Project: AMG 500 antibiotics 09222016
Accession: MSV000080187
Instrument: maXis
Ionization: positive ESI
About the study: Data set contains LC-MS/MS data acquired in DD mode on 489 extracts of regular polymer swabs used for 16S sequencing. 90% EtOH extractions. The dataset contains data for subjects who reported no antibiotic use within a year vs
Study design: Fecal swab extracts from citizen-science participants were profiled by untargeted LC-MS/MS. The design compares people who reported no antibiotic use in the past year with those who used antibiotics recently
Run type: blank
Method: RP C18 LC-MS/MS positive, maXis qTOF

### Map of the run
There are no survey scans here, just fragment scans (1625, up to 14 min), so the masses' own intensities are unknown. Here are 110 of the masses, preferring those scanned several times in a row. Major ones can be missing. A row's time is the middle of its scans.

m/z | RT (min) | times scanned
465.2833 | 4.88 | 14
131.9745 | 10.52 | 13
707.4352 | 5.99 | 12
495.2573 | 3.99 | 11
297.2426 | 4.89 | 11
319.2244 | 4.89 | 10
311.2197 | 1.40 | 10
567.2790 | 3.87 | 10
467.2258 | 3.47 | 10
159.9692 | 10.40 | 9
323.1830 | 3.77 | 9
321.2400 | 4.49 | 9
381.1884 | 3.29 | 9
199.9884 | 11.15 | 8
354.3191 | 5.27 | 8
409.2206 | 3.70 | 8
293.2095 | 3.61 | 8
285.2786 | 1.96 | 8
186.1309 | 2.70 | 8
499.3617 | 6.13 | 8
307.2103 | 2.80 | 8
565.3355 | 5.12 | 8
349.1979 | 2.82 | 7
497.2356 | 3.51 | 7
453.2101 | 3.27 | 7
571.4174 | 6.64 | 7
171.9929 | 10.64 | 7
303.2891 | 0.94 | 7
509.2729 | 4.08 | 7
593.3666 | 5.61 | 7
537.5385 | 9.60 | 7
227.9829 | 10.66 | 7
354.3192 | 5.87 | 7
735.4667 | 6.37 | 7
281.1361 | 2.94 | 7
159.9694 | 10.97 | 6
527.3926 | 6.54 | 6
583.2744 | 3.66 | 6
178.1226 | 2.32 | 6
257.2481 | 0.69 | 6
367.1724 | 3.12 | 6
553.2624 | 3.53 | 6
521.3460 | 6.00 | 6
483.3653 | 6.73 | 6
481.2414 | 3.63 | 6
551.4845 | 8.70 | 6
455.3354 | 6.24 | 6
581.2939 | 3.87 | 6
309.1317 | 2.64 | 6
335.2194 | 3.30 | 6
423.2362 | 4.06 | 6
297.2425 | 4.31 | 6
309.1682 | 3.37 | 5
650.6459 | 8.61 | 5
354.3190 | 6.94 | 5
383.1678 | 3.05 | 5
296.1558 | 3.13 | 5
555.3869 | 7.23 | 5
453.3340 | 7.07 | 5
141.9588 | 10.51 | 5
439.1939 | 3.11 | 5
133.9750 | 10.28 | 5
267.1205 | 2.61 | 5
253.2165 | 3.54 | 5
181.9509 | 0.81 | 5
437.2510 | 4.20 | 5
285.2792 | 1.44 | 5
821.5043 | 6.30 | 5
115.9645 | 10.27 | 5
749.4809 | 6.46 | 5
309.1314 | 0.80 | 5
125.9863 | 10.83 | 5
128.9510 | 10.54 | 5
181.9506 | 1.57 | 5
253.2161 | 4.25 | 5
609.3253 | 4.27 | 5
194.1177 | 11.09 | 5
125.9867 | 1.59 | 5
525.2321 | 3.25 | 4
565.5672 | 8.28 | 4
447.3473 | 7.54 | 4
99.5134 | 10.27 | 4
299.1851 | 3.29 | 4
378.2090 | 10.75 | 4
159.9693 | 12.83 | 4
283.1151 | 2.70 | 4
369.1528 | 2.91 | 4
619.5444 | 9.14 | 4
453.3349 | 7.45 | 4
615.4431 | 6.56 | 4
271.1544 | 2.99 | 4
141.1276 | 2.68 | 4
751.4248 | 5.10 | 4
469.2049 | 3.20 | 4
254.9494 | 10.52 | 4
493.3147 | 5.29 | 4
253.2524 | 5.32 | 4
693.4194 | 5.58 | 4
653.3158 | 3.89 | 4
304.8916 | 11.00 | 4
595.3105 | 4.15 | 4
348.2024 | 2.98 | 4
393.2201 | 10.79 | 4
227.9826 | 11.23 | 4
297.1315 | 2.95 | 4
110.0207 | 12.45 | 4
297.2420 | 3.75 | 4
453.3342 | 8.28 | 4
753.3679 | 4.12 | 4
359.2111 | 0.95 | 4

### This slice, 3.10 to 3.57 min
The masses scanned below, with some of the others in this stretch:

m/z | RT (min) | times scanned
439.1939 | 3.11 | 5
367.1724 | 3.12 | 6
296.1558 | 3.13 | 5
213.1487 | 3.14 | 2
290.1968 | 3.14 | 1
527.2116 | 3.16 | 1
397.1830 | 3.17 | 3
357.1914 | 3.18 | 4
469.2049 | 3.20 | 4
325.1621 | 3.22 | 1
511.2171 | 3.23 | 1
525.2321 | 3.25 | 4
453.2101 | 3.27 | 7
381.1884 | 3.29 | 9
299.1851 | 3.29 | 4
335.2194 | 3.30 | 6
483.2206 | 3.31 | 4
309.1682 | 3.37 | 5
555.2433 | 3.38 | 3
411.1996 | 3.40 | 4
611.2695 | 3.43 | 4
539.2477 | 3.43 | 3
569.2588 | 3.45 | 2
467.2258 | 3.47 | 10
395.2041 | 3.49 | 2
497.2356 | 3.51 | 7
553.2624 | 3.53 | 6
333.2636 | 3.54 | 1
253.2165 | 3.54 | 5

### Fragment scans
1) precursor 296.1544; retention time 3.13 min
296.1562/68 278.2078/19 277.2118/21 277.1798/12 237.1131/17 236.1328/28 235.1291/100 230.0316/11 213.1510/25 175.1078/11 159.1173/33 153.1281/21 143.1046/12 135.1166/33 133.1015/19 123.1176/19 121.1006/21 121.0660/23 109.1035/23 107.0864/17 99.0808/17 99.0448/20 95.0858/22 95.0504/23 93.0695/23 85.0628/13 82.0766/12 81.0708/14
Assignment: Tentative composition C14H24NaO5+. What was isolated is the M+1 isotope of that ion.

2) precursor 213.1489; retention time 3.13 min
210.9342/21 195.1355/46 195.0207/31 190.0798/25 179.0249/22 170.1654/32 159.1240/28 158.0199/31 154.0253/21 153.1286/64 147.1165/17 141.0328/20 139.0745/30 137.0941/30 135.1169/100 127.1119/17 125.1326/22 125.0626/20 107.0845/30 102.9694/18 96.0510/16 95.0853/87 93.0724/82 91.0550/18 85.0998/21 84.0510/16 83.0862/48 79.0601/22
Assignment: The ion is C12H21O3+.

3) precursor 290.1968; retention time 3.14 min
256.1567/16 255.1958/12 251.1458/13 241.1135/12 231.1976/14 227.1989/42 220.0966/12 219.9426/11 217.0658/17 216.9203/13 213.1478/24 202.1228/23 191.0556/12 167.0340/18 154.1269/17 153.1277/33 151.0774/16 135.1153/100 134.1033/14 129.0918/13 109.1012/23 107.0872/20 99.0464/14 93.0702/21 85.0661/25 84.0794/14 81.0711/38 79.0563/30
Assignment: By mass alone: 153.1277 C10H17O+, 129.0918 C7H13O2+, 109.1012 C8H13+.

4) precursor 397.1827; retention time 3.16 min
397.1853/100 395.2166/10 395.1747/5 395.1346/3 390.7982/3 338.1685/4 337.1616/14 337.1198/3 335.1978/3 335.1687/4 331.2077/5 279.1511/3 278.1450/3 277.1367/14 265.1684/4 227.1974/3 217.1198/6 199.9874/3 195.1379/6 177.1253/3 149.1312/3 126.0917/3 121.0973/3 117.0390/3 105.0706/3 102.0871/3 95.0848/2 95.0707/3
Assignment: Tentative composition C18H30NaO8+.

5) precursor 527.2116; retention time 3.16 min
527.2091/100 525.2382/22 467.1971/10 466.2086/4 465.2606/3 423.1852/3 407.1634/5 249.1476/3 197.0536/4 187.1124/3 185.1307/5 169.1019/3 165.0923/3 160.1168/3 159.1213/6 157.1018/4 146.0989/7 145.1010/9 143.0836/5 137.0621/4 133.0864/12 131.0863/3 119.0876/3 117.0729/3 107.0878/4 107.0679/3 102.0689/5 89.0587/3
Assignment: By mass alone: 169.1019 C13H13+, 157.1018 C12H13+, 145.1010 C11H13+, 133.0864 C6H13O3+, 131.0863 C10H11+, 89.0587 C4H9O2+. Possible markers: 133.0864 (polyethylene glycol unit), 89.0587 (polyethylene glycol unit).

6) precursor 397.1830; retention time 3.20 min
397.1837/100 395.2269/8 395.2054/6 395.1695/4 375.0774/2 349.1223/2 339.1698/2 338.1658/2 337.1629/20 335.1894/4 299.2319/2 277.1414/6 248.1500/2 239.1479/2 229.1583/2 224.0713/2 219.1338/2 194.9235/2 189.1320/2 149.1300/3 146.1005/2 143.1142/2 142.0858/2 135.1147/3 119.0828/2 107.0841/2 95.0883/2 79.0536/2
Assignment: The ion is C18H30NaO8+.
Peaks: 397.1837 precursor | 337.1629 C16H26NaO6+ (C2H4O2 lost) | 239.1479 C10H23O6+ | 229.1583 C16H21O+ | 79.0536 C6H7+

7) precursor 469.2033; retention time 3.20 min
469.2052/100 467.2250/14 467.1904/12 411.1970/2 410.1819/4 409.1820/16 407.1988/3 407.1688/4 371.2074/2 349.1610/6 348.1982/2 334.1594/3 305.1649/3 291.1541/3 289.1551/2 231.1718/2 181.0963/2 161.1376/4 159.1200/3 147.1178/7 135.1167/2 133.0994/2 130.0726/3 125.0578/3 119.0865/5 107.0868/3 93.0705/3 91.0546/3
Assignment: The ion is C21H34NaO10+. A better scan would help confirm this.

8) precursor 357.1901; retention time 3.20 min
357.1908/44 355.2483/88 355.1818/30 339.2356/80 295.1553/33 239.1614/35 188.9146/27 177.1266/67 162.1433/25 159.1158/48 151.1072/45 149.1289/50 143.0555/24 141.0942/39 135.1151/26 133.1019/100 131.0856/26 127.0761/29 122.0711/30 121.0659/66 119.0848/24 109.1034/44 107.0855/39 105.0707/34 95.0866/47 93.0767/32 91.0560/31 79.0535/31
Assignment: Tentative composition C18H29O7+.

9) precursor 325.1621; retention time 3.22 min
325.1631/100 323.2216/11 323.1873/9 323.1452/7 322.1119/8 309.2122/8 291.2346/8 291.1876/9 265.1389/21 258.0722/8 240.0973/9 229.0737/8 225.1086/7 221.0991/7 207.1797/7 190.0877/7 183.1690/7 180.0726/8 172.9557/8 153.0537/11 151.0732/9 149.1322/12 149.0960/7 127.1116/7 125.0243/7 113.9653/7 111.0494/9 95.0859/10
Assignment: Tentative composition C15H26NaO6+.

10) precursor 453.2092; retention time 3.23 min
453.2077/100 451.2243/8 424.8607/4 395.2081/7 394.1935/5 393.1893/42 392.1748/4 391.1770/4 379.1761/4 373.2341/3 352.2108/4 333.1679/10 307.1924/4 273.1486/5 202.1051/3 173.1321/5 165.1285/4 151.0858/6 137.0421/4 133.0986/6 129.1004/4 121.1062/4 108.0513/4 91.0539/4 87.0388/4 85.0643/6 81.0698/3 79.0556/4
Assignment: Tentative composition C21H34NaO9+.
Peaks: 453.2077 precursor | 395.2081 C21H31O7+ | 393.1893 C19H30NaO7+ (C2H4O2 lost) | 379.1761 C20H27O7+ | 173.1321 C13H17+ | 91.0539 C7H7+ | 85.0643 C5H9O+ | 81.0698 C6H9+

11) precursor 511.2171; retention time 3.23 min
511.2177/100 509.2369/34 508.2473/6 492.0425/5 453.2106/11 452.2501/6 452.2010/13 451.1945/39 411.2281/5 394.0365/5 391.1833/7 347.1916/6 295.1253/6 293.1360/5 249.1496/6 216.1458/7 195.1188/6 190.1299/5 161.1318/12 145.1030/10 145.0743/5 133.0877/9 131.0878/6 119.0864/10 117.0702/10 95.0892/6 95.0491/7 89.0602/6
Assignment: Neutral losses: C2H4O2 to 451.1945. By mass alone: 161.1318 C12H17+, 119.0864 C9H11+, 117.0702 C9H9+, 89.0602 C4H9O2+.

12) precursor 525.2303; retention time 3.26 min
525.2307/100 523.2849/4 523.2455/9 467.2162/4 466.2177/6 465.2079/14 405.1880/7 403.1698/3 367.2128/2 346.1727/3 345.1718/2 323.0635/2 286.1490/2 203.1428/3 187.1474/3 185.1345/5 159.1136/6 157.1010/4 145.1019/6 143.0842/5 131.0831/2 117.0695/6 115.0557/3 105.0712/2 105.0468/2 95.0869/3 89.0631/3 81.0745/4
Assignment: Tentative composition C24H38NaO11+.
Peaks: 525.2307 precursor | 465.2079 C22H34NaO9+ (C2H4O2 lost) | 403.1698 C20H28NaO7+ | 367.2128 C20H31O6+ | 346.1727 C18H27NaO5+• | 203.1428 C14H19O+ | 187.1474 C14H19+ | 157.1010 C12H13+ | 145.1019 C11H13+ | 117.0695 C9H9+

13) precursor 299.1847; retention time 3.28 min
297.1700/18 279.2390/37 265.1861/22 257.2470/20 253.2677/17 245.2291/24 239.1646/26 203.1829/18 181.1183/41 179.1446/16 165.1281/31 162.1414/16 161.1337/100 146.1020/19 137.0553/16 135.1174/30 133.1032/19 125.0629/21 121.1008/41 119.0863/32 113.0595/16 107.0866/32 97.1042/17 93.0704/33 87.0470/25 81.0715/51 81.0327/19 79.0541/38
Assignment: Tentative composition C16H27O5+.

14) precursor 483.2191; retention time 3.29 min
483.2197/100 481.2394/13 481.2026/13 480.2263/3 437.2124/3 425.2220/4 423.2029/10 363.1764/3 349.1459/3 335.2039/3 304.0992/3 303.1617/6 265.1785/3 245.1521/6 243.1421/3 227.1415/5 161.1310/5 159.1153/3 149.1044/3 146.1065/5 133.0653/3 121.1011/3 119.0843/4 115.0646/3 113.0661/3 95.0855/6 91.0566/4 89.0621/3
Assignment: Neutral losses: CH2O2 to 437.2124, C12H20O10 to 159.1153. By mass alone: 121.1011 C9H13+, 95.0855 C7H11+.

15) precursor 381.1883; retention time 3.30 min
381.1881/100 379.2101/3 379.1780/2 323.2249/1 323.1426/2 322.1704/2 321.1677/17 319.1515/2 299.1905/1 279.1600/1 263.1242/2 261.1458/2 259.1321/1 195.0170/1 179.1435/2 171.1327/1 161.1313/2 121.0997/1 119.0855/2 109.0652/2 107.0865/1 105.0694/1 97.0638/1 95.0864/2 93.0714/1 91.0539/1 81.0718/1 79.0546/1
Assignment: Ion C18H30NaO7+, likely [M+Na]+ of C18H30O7; structure open.
Peaks: 381.1881 precursor | 321.1677 C16H26NaO5+ (C2H4O2 lost) | 319.1515 C16H24NaO5+ (C2H6O2 lost) | 279.1600 C16H23O4+ | 263.1242 C13H20NaO4+ | 261.1458 C14H22NaO3+ | 259.1321 C16H19O3+ | 179.1435 C12H19O+ | 161.1313 C12H17+ | 119.0855 C9H11+ | 109.0652 C7H9O+ | 107.0865 C8H11+ | 105.0694 C8H9+ | 97.0638 C6H9O+ | 95.0864 C7H11+ | 91.0539 C7H7+ | 79.0546 C6H7+
Candidates for C18H30O7 [M+Na]+, with the chance of each: 2-[6-(2,4-diacetyloxybutyl)-3-methyloxan-2-yl]ethyl acetate, CC(=O)OCCC(CC1CCC(C)C(CCOC(C)=O)O1)OC(C)=O 0.18 | other 0.82

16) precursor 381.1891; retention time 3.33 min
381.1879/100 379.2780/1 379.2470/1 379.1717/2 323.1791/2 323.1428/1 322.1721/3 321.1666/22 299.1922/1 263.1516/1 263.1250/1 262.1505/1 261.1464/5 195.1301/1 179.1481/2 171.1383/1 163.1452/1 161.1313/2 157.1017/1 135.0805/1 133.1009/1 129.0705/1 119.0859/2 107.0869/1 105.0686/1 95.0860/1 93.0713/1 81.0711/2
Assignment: Ion C18H30NaO7+, likely [M+Na]+ of C18H30O7; structure open.
Peaks: 381.1879 precursor | 321.1666 C16H26NaO5+ (C2H4O2 lost) | 263.1250 C13H20NaO4+ | 261.1464 C14H22NaO3+ | 171.1383 C10H19O2+ | 161.1313 C12H17+ | 135.0805 C9H11O+ | 133.1009 C10H13+ | 129.0705 C10H9+ | 119.0859 C9H11+ | 95.0860 C7H11+
Candidates for C18H30O7 [M+Na]+, with the chance of each: 2-[6-(2,4-diacetyloxybutyl)-3-methyloxan-2-yl]ethyl acetate, CC(=O)OCCC(CC1CCC(C)C(CCOC(C)=O)O1)OC(C)=O 0.18 | other 0.82

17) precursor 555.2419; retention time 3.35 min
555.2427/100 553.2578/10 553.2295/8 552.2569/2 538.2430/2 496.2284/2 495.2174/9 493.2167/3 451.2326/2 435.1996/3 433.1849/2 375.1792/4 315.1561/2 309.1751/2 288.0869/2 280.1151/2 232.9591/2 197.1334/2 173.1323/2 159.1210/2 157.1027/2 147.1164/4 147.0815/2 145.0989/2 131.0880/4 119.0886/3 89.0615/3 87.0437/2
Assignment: Neutral losses: C6H12O6 to 375.1792. By mass alone: 173.1323 C13H17+, 147.1164 C11H15+, 87.0437 C4H7O2+.

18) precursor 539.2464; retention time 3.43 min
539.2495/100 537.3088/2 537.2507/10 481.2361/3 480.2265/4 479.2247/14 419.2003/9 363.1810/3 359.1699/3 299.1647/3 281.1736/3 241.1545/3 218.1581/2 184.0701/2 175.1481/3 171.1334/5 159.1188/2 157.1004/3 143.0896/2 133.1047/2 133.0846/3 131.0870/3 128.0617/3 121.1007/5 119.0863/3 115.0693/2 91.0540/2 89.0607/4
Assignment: Tentative composition C20H44O14P+. The call may need more than this one scan.

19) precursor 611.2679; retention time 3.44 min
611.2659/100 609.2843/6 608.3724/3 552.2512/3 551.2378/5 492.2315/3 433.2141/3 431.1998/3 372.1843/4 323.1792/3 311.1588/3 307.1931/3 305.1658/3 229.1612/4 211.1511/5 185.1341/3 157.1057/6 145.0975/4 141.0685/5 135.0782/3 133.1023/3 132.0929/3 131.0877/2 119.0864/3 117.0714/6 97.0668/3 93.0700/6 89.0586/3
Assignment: Tentative composition C28H44NaO13+. A better scan would help confirm this.

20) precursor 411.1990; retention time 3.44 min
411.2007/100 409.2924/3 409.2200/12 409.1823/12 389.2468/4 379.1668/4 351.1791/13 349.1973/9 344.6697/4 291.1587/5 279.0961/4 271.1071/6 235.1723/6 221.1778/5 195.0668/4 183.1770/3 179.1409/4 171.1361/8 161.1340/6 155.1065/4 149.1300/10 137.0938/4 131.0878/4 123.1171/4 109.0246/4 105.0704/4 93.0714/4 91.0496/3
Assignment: Tentative composition C19H32NaO8+.

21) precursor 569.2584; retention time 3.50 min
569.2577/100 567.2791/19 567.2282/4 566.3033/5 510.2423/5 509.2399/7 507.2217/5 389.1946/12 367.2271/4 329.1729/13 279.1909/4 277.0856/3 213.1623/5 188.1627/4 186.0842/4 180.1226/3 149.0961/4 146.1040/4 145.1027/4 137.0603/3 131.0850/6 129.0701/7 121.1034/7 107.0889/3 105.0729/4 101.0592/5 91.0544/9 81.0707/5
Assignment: Tentative composition C28H41O12+.
Peaks: 569.2577 precursor | 510.2423 C26H38O10+• | 509.2399 C26H37O10+ (C2H4O2 lost) | 507.2217 C26H35O10+ (C2H6O2 lost) | 389.1946 C22H29O6+ | 367.2271 C24H31O3+ | 329.1729 C20H25O4+ | 277.0856 C18H13O3+ | 213.1623 C16H21+ | 149.0961 C10H13O+ | 137.0603 C8H9O2+ | 131.0850 C10H11+ | 129.0701 C10H9+ | 101.0592 C5H9O2+ | 91.0544 C7H7+ | 81.0707 C6H9+

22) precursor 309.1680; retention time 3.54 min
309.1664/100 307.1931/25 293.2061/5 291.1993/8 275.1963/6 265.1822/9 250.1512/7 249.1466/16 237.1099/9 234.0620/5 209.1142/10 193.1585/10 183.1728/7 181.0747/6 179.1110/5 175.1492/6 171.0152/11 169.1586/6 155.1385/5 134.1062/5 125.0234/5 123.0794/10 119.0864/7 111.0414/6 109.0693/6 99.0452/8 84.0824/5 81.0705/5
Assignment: Neutral losses: C2H4O2 to 249.1466. By mass alone: 119.0864 C9H11+, 81.0705 C6H9+.

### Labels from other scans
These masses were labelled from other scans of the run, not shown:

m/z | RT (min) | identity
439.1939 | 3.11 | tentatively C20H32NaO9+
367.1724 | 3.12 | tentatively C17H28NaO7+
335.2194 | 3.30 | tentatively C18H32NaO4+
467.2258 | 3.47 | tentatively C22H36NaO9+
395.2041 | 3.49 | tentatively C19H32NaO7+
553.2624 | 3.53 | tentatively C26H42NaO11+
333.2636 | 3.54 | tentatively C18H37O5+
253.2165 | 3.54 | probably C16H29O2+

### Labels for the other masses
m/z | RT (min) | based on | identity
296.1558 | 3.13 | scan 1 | perhaps an isotope peak of C14H24NaO5+
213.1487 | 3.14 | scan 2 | probably C12H21O3+
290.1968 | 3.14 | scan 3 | unlabelled
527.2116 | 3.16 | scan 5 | unlabelled
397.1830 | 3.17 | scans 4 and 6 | tentatively C18H30NaO8+
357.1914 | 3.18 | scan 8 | tentatively C18H29O7+
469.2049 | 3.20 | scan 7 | probably C21H34NaO10+
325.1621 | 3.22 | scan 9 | tentatively C15H26NaO6+
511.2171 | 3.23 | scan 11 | unlabelled
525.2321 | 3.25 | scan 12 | tentatively C24H38NaO11+
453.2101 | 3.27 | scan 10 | tentatively C21H34NaO9+
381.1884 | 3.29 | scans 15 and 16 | probably C18H30O7 [M+Na]+
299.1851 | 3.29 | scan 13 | tentatively C16H27O5+
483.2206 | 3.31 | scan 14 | unlabelled
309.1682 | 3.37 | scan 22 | unlabelled
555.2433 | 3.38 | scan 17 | unlabelled
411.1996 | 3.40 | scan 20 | tentatively C19H32NaO8+
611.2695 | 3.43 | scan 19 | tentatively C28H44NaO13+
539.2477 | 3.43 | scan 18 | tentatively C20H44O14P+
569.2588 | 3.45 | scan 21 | tentatively C28H41O12+
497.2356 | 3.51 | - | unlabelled